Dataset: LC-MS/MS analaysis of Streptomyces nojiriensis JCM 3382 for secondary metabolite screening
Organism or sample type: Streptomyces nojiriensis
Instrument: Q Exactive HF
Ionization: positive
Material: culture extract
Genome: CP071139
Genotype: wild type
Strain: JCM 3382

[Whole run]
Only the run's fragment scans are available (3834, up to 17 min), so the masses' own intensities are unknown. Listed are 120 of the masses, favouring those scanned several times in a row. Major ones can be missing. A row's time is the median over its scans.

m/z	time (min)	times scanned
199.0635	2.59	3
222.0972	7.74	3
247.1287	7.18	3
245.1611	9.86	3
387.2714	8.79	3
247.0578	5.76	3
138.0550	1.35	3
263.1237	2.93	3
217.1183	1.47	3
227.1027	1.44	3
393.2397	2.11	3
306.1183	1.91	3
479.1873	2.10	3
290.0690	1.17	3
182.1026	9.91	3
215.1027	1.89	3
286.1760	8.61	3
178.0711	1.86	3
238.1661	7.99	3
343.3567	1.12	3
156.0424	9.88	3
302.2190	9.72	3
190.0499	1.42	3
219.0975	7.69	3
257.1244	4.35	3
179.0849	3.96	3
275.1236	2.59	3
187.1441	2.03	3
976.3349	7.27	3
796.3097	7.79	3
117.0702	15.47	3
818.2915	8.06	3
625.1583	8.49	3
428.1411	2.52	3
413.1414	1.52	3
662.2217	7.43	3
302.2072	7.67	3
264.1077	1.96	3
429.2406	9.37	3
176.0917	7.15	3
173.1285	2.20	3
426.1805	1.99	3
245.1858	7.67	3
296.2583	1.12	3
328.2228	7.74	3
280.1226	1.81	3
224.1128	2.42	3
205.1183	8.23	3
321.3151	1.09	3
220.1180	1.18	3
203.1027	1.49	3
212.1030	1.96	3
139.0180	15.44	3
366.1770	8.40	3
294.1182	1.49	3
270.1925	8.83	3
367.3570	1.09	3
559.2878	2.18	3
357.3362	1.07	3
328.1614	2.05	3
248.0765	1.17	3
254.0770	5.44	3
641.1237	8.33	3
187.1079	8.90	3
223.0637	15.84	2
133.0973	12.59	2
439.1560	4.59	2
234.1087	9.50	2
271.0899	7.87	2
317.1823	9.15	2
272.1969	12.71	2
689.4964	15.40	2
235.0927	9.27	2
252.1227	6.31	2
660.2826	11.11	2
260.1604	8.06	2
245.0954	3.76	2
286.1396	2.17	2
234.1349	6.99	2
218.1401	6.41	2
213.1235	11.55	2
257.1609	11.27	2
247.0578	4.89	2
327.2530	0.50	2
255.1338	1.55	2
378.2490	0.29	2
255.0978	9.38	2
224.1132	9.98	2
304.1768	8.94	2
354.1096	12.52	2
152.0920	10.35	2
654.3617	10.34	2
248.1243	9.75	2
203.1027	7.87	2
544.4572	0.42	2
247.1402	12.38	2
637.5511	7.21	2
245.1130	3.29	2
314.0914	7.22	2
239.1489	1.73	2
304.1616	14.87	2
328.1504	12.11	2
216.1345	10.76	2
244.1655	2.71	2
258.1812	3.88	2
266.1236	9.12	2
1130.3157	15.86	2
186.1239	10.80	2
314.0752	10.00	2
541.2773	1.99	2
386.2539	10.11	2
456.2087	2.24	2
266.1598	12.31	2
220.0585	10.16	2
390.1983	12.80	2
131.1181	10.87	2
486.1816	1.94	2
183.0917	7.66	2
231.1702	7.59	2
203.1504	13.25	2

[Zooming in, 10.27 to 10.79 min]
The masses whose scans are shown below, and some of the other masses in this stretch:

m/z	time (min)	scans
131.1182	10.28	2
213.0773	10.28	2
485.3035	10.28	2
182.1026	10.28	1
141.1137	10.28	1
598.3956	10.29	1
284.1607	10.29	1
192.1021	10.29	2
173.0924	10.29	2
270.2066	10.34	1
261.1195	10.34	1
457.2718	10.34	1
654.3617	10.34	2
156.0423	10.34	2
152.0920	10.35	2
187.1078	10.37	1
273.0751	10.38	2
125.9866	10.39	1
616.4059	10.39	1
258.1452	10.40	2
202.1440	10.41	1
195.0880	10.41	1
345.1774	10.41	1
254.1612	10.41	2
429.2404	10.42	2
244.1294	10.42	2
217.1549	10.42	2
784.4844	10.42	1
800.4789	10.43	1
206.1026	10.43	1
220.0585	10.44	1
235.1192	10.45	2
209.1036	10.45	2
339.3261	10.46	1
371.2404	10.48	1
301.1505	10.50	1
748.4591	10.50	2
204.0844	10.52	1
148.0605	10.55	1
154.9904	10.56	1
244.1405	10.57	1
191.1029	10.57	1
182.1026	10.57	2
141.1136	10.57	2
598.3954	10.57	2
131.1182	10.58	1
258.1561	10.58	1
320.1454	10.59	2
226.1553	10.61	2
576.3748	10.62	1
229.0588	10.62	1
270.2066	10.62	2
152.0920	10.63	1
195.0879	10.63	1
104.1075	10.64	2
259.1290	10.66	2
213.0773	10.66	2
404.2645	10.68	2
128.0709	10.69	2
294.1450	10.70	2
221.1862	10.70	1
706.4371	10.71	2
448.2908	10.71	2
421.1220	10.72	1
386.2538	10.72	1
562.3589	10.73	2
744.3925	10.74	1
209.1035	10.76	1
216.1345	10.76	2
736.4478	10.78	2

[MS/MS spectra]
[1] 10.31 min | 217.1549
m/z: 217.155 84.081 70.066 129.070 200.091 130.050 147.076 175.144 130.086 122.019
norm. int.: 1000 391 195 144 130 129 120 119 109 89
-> Ion formula probably C10H21N2O3+.
Annotated peaks:
m/z 70.066 C4H8N+ (loss of C6H13NO3)
m/z 84.081 C5H10N+ (loss of C5H11NO3)
m/z 130.050 C5H8NO3+ (loss of C5H13N)
m/z 130.086 C6H12NO2+ (loss of C4H9NO)
m/z 147.076 C5H11N2O3+ (loss of C5H10)
m/z 175.144 C8H19N2O2+ (loss of C2H2O)
m/z 217.155 C10H21N2O3+ precursor

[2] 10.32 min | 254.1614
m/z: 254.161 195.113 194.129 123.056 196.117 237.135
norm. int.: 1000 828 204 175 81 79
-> Composition C11H20N5O2+; not identified further. Class: Carboxylic acids and derivatives.
Annotated peaks:
m/z 123.056 C6H7N2O+ (loss of C5H13N3O)
m/z 194.129 C10H16N3O+ (loss of CH4N2O)
m/z 195.113 C10H15N2O2+ (loss of CH5N3)
m/z 237.135 C11H17N4O2+ (loss of NH3)
m/z 254.161 C11H20N5O2+ precursor

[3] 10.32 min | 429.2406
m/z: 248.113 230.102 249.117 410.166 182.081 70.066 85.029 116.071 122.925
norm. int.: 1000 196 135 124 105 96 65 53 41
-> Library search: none. Formula: undetermined. By mass alone: 116.071 C5H10NO2+, 85.029 C4H5O2+.

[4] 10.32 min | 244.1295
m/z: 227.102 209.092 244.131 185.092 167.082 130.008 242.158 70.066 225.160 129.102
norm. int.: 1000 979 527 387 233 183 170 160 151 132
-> Ion formula probably C10H18N3O4+.
Annotated peaks:
m/z 70.066 C4H8N+ (loss of C6H10N2O4)
m/z 129.102 C6H13N2O+ (loss of C4H5NO3)
m/z 167.082 C8H11N2O2+ (loss of C2H7NO2)
m/z 185.092 C8H13N2O3+ (loss of C2H5NO)
m/z 209.092 C10H13N2O3+ (loss of H2O + NH3)
m/z 227.102 C10H15N2O4+ (loss of NH3)
m/z 244.131 C10H18N3O4+ precursor

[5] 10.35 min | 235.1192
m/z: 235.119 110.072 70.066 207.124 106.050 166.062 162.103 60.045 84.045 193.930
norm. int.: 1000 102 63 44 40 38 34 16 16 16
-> Likely Cyclo(his-pro), O=C1C(Cc2cnc[nH]2)N=C(O)C2CCCN12 (C11H14N4O2, [M+H]+). Class: Carboxylic acids and derivatives.
Ranked candidates for C11H14N4O2 [M+H]+:
Cyclo(his-pro), O=C1C(Cc2cnc[nH]2)N=C(O)C2CCCN12, p=0.87
something else, p=0.13
Annotated peaks:
m/z 60.045 C2H6NO+ (loss of C9H9N3O)
m/z 70.066 C4H8N+ pyrrolinium (proline/pyrrolidine immonium)
m/z 84.045 C4H6NO+ (loss of C7H9N3O)
m/z 110.072 C5H8N3+ histidine immonium
m/z 162.103 C9H12N3+ (loss of C2H3NO2)
m/z 166.062 C7H8N3O2+ (loss of C4H7N)
m/z 207.124 C10H15N4O+ (loss of CO)
m/z 235.119 C11H15N4O2+ precursor

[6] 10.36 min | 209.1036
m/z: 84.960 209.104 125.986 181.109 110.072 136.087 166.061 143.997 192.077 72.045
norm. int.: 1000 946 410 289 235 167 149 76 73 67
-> Ion formula probably C9H13N4O2+. The call may need more than this one scan.

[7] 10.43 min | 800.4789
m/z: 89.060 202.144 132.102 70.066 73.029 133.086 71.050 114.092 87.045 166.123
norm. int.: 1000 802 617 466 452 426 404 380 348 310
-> Ion formula probably C41H70NO14+.
Annotated peaks:
m/z 70.066 C4H8N+
m/z 71.050 C4H7O+
m/z 73.029 C3H5O2+
m/z 87.045 C4H7O2+
m/z 89.060 C4H9O2+
m/z 114.092 C6H12NO+
m/z 132.102 C6H14NO2+
m/z 133.086 C6H13O3+
m/z 166.123 C10H16NO+
m/z 202.144 C10H20NO3+

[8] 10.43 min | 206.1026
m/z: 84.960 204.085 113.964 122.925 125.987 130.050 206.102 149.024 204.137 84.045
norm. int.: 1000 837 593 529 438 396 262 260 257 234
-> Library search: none. Formula: undetermined. By mass alone: 130.050 C5H8NO3+.

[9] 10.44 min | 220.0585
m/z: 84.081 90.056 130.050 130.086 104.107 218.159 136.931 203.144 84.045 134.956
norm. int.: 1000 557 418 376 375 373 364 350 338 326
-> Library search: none. Formula: undetermined. By mass alone: 130.050 C5H8NO3+, 90.056 C3H8NO2+, 84.081 C5H10N+, 84.045 C4H6NO+. Commonly read as 84.081 (lysine or pipecolate immonium), 84.045 (glutamate or glutamine fragment), though other structures fit.

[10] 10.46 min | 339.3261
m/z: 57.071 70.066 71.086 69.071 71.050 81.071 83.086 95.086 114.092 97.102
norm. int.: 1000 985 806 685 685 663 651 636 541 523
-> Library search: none. Formula: undetermined. By mass alone: 114.092 C6H12NO+, 97.102 C7H13+, 95.086 C7H11+, 83.086 C6H11+, 81.071 C6H9+.

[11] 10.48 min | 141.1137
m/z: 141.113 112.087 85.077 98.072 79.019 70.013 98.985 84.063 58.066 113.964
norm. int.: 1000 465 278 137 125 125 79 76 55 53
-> Ion C6H13N4+, likely [M+H]+ of C6H12N4; structure open.
Annotated peaks:
m/z 58.066 C3H8N+ (loss of C3H5N3)
m/z 85.077 C4H9N2+ (loss of C2H4N2)
m/z 98.072 C4H8N3+ (loss of C2H5N)
m/z 112.087 C5H10N3+ (loss of CH3N)
m/z 141.113 C6H13N4+ precursor

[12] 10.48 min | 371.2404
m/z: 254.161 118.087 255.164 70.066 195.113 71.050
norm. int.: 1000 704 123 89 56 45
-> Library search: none. Formula: undetermined. By mass alone: 118.087 C5H12NO2+.

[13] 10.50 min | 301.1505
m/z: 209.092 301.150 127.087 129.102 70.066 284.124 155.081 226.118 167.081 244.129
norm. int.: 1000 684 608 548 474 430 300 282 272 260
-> Ion C12H21N4O5+, likely [M+H]+ of C12H20N4O5; structure open.
Annotated peaks:
m/z 70.066 C4H8N+
m/z 127.087 C6H11N2O+ (loss of C6H10N2O4)
m/z 129.102 C6H13N2O+ (loss of C6H8N2O4)
m/z 155.081 C7H11N2O2+ (loss of C5H10N2O3)
m/z 167.081 C8H11N2O2+ (loss of C4H10N2O3)
m/z 209.092 C10H13N2O3+ (loss of C2H8N2O2)
m/z 226.118 C10H16N3O3+ (loss of C2H5NO2)
m/z 244.129 C10H18N3O4+ (loss of C2H3NO)
m/z 301.150 C12H21N4O5+ precursor

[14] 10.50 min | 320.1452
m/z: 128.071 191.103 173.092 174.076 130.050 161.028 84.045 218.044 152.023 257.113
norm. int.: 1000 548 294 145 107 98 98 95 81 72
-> Tentatively gamma-glutamyl-meso-diaminopimelic acid, NC(CCCC(NC(=O)CCC(N)C(=O)O)C(=O)O)C(=O)O or a related isomer (C12H21N3O7, [M+H]+). Class: Carboxylic acids and derivatives.
Ranked candidates for C12H21N3O7 [M+H]+:
gamma-glutamyl-meso-diaminopimelic acid, NC(CCCC(NC(=O)CCC(N)C(=O)O)C(=O)O)C(=O)O, p=0.26
something else, p=0.74
Annotated peaks:
m/z 84.045 C4H6NO+
m/z 128.071 C6H10NO2+ (loss of C6H12N2O5)
m/z 130.050 C5H8NO3+ (loss of C7H14N2O4)
m/z 173.092 C7H13N2O3+ (loss of C5H9NO4)
m/z 174.076 C7H12NO4+ (loss of C5H10N2O3)
m/z 191.103 C7H15N2O4+ (loss of C5H7NO3)
m/z 257.113 C11H17N2O5+ (loss of CH5NO2)

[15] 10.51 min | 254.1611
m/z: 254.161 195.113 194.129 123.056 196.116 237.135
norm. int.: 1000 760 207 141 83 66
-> Composition C11H20N5O2+; not identified further. Class: Carboxylic acids and derivatives.
Annotated peaks:
m/z 123.056 C6H7N2O+ (loss of C5H13N3O)
m/z 194.129 C10H16N3O+ (loss of CH4N2O)
m/z 195.113 C10H15N2O2+ (loss of CH5N3)
m/z 237.135 C11H17N4O2+ (loss of NH3)
m/z 254.161 C11H20N5O2+ precursor

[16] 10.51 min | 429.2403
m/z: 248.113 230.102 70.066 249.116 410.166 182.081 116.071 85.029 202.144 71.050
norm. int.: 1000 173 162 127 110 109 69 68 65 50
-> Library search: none. Formula: undetermined. By mass alone: 116.071 C5H10NO2+, 85.029 C4H5O2+.

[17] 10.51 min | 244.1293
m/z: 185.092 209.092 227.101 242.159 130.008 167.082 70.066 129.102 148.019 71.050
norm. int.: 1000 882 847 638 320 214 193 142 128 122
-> Ion formula probably C10H18N3O4+.
Annotated peaks:
m/z 70.066 C4H8N+ (loss of C6H10N2O4)
m/z 71.050 C4H7O+ (loss of C6H11N3O3)
m/z 129.102 C6H13N2O+ (loss of C4H5NO3)
m/z 167.082 C8H11N2O2+ (loss of C2H7NO2)
m/z 185.092 C8H13N2O3+ (loss of C2H5NO)
m/z 209.092 C10H13N2O3+ (loss of H2O + NH3)

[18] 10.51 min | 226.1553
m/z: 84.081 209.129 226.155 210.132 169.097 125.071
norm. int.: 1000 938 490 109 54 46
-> Composition C11H20N3O2+; not identified further. Class: Carboxylic acids and derivatives.
Annotated peaks:
m/z 84.081 C5H10N+ (loss of C6H10N2O2)
m/z 125.071 C6H9N2O+ (loss of C5H11NO)
m/z 169.097 C8H13N2O2+ (loss of C3H7N)
m/z 209.129 C11H17N2O2+ (loss of NH3)
m/z 226.155 C11H20N3O2+ precursor

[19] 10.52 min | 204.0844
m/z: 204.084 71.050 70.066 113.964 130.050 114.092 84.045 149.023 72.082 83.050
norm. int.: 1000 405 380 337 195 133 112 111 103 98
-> [M+Na]+ of C6H15NO5; best candidate, uncertain: Glucamine, NCC(O)C(O)C(O)C(O)CO. This ion alone may not settle the call.
Annotated peaks:
m/z 70.066 C4H8N+
m/z 71.050 C4H7O+
m/z 72.082 C4H10N+ (loss of C2H5NaO5)
m/z 83.050 C5H7O+
m/z 84.045 C4H6NO+
m/z 130.050 C5H8NO3+
m/z 204.084 C6H15NNaO5+ precursor

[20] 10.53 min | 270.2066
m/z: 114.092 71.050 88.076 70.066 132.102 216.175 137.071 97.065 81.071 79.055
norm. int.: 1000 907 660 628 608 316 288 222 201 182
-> Composition C15H28NO3+; not identified further.
Annotated peaks:
m/z 70.066 C4H8N+
m/z 71.050 C4H7O+ (loss of C11H21NO2)
m/z 79.055 C6H7+ (loss of C9H21NO3)
m/z 81.071 C6H9+ (loss of C9H19NO3)
m/z 88.076 C4H10NO+ (loss of C11H18O2)
m/z 97.065 C6H9O+ (loss of C9H19NO2)
m/z 114.092 C6H12NO+ (loss of C9H16O2)
m/z 132.102 C6H14NO2+ (loss of C9H14O)
m/z 216.175 C15H22N+ (loss of 3 H2O)

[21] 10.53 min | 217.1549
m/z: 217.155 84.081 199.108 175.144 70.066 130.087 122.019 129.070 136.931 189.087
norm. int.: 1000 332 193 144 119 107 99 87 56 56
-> Ion C10H21N2O3+, likely [M+H]+ of C10H20N2O3; structure open.
Annotated peaks:
m/z 70.066 C4H8N+ (loss of C6H13NO3)
m/z 84.081 C5H10N+ (loss of C5H11NO3)
m/z 130.087 C6H12NO2+ (loss of C4H9NO)
m/z 175.144 C8H19N2O2+ (loss of C2H2O)
m/z 217.155 C10H21N2O3+ precursor

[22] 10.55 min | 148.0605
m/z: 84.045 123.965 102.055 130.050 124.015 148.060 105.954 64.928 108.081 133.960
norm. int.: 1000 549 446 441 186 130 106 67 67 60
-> glutamic acid, NC(CCC(=O)O)C(=O)O; C5H9NO4, [M+H]+. No standard was run. Class: Carboxylic acids and derivatives.
Ranked candidates for C5H9NO4 [M+H]+:
glutamic acid, NC(CCC(=O)O)C(=O)O, p=0.93
something else, p=0.07
Annotated peaks:
m/z 84.045 C4H6NO+ (loss of CH2O2 + H2O)
m/z 102.055 C4H8NO2+ (loss of CH2O2)
m/z 130.050 C5H8NO3+ (loss of H2O)
m/z 148.060 C5H10NO4+ precursor

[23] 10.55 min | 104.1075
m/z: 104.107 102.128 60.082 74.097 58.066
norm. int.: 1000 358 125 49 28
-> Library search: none. Formula: undetermined. Precursor loses CH2O to 74.097.

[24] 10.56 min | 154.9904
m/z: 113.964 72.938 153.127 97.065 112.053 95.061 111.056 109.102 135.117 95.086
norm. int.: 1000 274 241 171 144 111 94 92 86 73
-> Reads as iron adduct ion (FeC4H7N2O+).

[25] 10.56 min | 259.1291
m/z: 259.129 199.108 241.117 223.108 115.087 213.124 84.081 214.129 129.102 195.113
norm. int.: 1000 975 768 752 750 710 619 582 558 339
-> Composition C11H19N2O5+; not identified further. Class: Carboxylic acids and derivatives.
Ranked candidates for C11H18N2O5 [M+H]+:
NCCCC(NC(=O)CC=CCC(=O)O)C(=O)O (in silico), p=0.15
something else, p=0.85
Annotated peaks:
m/z 84.081 C5H10N+ (loss of C6H9NO5)
m/z 115.087 C5H11N2O+ (loss of C6H8O4)
m/z 129.102 C6H13N2O+ (loss of C5H6O4)
m/z 195.113 C10H15N2O2+ (loss of CH2O2 + H2O)
m/z 199.108 C9H15N2O3+ (loss of C2H4O2)
m/z 213.124 C10H17N2O3+ (loss of CH2O2)
m/z 223.108 C11H15N2O3+ (loss of 2 H2O)
m/z 259.129 C11H19N2O5+ precursor

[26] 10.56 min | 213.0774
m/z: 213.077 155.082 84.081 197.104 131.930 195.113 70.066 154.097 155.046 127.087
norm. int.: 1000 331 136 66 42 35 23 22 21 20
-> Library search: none. Formula: undetermined. By mass alone: 127.087 C6H11N2O+.

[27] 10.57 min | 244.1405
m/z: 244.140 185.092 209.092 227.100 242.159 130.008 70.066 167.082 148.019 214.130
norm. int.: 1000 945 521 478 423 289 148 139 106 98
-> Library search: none. Formula: undetermined. Precursor loses CH2O to 214.130. By mass alone: 167.082 C8H11N2O2+.

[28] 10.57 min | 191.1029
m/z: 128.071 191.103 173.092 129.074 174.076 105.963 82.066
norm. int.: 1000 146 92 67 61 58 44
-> Ion C7H15N2O4+, likely [M+H]+ of C7H14N2O4; structure open. Class: Carboxylic acids and derivatives.
Ranked candidates for C7H14N2O4 [M+H]+:
2,6-diaminopimelic acid, NC(CCCC(N)C(=O)O)C(=O)O, p=0.27
2,5-diamino-3-methylhexanedioic acid, CC(CC(N)C(=O)O)C(N)C(=O)O, p=0.04
something else, p=0.69
Annotated peaks:
m/z 82.066 C5H8N+ (loss of C2H7NO4)
m/z 128.071 C6H10NO2+ (loss of CH5NO2)
m/z 173.092 C7H13N2O3+ (loss of H2O)
m/z 174.076 C7H12NO4+ (loss of NH3)
m/z 191.103 C7H15N2O4+ precursor

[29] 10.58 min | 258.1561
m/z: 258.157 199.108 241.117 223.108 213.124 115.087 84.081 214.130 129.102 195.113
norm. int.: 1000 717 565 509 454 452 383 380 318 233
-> Ion formula probably C10H20N5O3+. The call may need more than this one scan.
Annotated peaks:
m/z 84.081 C5H10N+ (loss of C5H10N4O3)
m/z 115.087 C5H11N2O+ (loss of C5H9N3O2)
m/z 129.102 C6H13N2O+ (loss of C4H7N3O2)
m/z 199.108 C9H15N2O3+ (loss of CH5N3)
m/z 214.130 C8H16N5O2+ (loss of C2H4O)
m/z 258.157 C10H20N5O3+ precursor

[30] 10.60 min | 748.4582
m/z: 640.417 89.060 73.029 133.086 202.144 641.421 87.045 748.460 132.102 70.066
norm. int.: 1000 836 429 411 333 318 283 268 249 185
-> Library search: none. Formula: undetermined. By mass alone: 133.086 C6H13O3+, 132.102 C6H14NO2+, 89.060 C4H9O2+, 87.045 C4H7O2+. Commonly read as 133.086 (polyethylene glycol unit), 89.060 (polyethylene glycol unit), though other structures fit.

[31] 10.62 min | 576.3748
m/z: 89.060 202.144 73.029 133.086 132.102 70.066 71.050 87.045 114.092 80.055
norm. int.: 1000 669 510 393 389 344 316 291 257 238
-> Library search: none. Formula: undetermined. By mass alone: 133.086 C6H13O3+, 132.102 C6H14NO2+, 114.092 C6H12NO+, 89.060 C4H9O2+, 87.045 C4H7O2+. Commonly read as 133.086 (polyethylene glycol unit), 89.060 (polyethylene glycol unit), though other structures fit.

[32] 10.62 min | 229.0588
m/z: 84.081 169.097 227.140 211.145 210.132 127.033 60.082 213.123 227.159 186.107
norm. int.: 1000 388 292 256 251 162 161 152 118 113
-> Ion formula probably C7H14KN2O4+. This ion alone may not settle the call.

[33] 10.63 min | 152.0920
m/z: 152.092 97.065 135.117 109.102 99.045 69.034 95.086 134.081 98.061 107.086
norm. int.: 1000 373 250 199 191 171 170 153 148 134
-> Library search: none. Formula: undetermined. Precursor loses H2O to 134.081, 3 H2O to 98.061. By mass alone: 134.081 C5H12NO3+.

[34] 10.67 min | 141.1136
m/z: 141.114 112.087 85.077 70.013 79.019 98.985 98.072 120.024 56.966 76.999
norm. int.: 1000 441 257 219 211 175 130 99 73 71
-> Ion C6H13N4+, likely [M+H]+ of C6H12N4; structure open.

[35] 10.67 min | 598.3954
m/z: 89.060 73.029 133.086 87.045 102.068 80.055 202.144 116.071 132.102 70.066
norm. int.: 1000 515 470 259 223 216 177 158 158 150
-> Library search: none. Formula: undetermined. By mass alone: 133.086 C6H13O3+, 132.102 C6H14NO2+, 116.071 C5H10NO2+, 89.060 C4H9O2+, 87.045 C4H7O2+. Commonly read as 133.086 (polyethylene glycol unit), 89.060 (polyethylene glycol unit), though other structures fit.

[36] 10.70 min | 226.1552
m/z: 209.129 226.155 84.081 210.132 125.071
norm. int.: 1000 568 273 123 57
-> Ion C11H20N3O2+, likely [M+H]+ of C11H19N3O2; structure open. Class: Carboxylic acids and derivatives.
Ranked candidates for C11H19N3O2 [M+H]+:
NCCCCC1NC(=O)C2CCCN2C1=O, p=0.40
something else, p=0.60
Annotated peaks:
m/z 84.081 C5H10N+ (loss of C6H10N2O2)
m/z 125.071 C6H9N2O+ (loss of C5H11NO)
m/z 209.129 C11H17N2O2+ (loss of NH3)
m/z 226.155 C11H20N3O2+ precursor

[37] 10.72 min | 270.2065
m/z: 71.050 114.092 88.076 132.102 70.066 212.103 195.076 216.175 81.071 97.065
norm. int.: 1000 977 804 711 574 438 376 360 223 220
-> Composition C15H28NO3+; not identified further.
Annotated peaks:
m/z 70.066 C4H8N+
m/z 71.050 C4H7O+ (loss of C11H21NO2)
m/z 81.071 C6H9+ (loss of C9H19NO3)
m/z 88.076 C4H10NO+ (loss of C11H18O2)
m/z 97.065 C6H9O+ (loss of C9H19NO2)
m/z 114.092 C6H12NO+ (loss of C9H16O2)
m/z 132.102 C6H14NO2+ (loss of C9H14O)
m/z 216.175 C15H22N+ (loss of 3 H2O)

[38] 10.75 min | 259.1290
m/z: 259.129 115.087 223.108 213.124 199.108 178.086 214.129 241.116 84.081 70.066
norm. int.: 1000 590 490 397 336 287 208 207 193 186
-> Composition C11H19N2O5+; not identified further. Class: Carboxylic acids and derivatives.
Ranked candidates for C11H18N2O5 [M+H]+:
NCCCC(NC(=O)CC=CCC(=O)O)C(=O)O (in silico), p=0.15
something else, p=0.85
Annotated peaks:
m/z 70.066 C4H8N+ (loss of C7H11NO5)
m/z 84.081 C5H10N+ (loss of C6H9NO5)
m/z 115.087 C5H11N2O+ (loss of C6H8O4)
m/z 178.086 C10H12NO2+
m/z 199.108 C9H15N2O3+ (loss of C2H4O2)
m/z 213.124 C10H17N2O3+ (loss of CH2O2)
m/z 223.108 C11H15N2O3+ (loss of 2 H2O)
m/z 259.129 C11H19N2O5+ precursor

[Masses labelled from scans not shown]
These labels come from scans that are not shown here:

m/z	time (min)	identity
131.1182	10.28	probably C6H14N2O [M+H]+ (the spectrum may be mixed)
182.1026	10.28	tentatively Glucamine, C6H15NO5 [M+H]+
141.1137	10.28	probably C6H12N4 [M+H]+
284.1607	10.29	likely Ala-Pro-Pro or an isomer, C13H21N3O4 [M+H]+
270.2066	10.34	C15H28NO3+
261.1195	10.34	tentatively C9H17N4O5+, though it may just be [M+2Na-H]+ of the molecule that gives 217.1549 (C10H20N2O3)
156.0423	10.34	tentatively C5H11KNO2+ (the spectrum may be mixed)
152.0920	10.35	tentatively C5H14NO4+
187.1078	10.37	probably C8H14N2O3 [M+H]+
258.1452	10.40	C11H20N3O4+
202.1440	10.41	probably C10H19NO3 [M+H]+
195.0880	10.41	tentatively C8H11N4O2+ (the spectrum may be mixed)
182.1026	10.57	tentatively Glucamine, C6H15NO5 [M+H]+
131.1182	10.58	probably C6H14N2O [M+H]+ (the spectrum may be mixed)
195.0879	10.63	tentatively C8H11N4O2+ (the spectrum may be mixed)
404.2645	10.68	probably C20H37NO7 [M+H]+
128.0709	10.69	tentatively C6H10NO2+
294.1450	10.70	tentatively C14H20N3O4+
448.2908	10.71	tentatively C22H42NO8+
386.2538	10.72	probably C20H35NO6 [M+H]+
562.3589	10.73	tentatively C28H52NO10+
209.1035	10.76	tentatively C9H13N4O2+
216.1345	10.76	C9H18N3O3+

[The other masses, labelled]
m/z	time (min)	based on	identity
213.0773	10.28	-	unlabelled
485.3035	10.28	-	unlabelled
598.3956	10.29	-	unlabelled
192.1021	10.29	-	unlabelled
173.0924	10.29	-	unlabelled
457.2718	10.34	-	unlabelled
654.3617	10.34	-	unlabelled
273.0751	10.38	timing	probably [M+K]+ of the molecule that gives 235.1192 (likely Cyclo(his-pro))
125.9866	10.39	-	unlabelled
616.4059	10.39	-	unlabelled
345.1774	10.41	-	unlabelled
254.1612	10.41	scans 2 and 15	C11H20N5O2+
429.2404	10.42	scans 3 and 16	unlabelled
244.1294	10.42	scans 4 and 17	tentatively C10H18N3O4+
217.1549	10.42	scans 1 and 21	probably C10H20N2O3 [M+H]+
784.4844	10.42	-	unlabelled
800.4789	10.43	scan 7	tentatively C41H70NO14+
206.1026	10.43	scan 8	unlabelled
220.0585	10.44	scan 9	unlabelled
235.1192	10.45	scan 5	likely Cyclo(his-pro), C11H14N4O2 [M+H]+
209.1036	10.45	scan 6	tentatively C9H13N4O2+
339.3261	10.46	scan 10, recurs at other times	unlabelled (perhaps background, or a peak's tail)
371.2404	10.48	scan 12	unlabelled
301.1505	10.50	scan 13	probably C12H20N4O5 [M+H]+
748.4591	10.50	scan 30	unlabelled
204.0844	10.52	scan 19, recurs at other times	tentatively Glucamine, C6H15NO5 [M+Na]+ (perhaps background, or a peak's tail)
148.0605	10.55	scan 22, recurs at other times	glutamic acid, C5H9NO4 [M+H]+ (perhaps background, or a peak's tail)
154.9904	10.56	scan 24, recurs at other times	probably an iron adduct ion (perhaps background, or a peak's tail)
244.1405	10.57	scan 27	unlabelled
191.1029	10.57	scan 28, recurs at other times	probably C7H14N2O4 [M+H]+ (perhaps background, or a peak's tail)
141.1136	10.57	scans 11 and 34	probably C6H12N4 [M+H]+
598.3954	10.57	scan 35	unlabelled
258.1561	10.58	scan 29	tentatively C10H20N5O3+
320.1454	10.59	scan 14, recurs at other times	tentatively gamma-glutamyl-meso-diaminopimelic acid or an isomer, C12H21N3O7 [M+H]+ (perhaps background, or a peak's tail)
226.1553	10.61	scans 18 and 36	probably C11H19N3O2 [M+H]+
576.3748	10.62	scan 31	unlabelled
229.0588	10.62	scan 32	tentatively C7H14KN2O4+
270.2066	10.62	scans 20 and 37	C15H28NO3+
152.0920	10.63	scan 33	unlabelled
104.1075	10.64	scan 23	unlabelled
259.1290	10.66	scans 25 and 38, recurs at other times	C11H19N2O5+ (perhaps background, or a peak's tail)
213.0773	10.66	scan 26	unlabelled
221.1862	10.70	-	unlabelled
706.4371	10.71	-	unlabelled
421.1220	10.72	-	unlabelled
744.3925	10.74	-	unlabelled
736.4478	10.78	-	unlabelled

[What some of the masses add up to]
- At 10.45 min, 2 masses probably come from one molecule, likely Cyclo(his-pro) (C11H14N4O2): 235.1192 [M+H]+ and 273.0751 [M+K]+.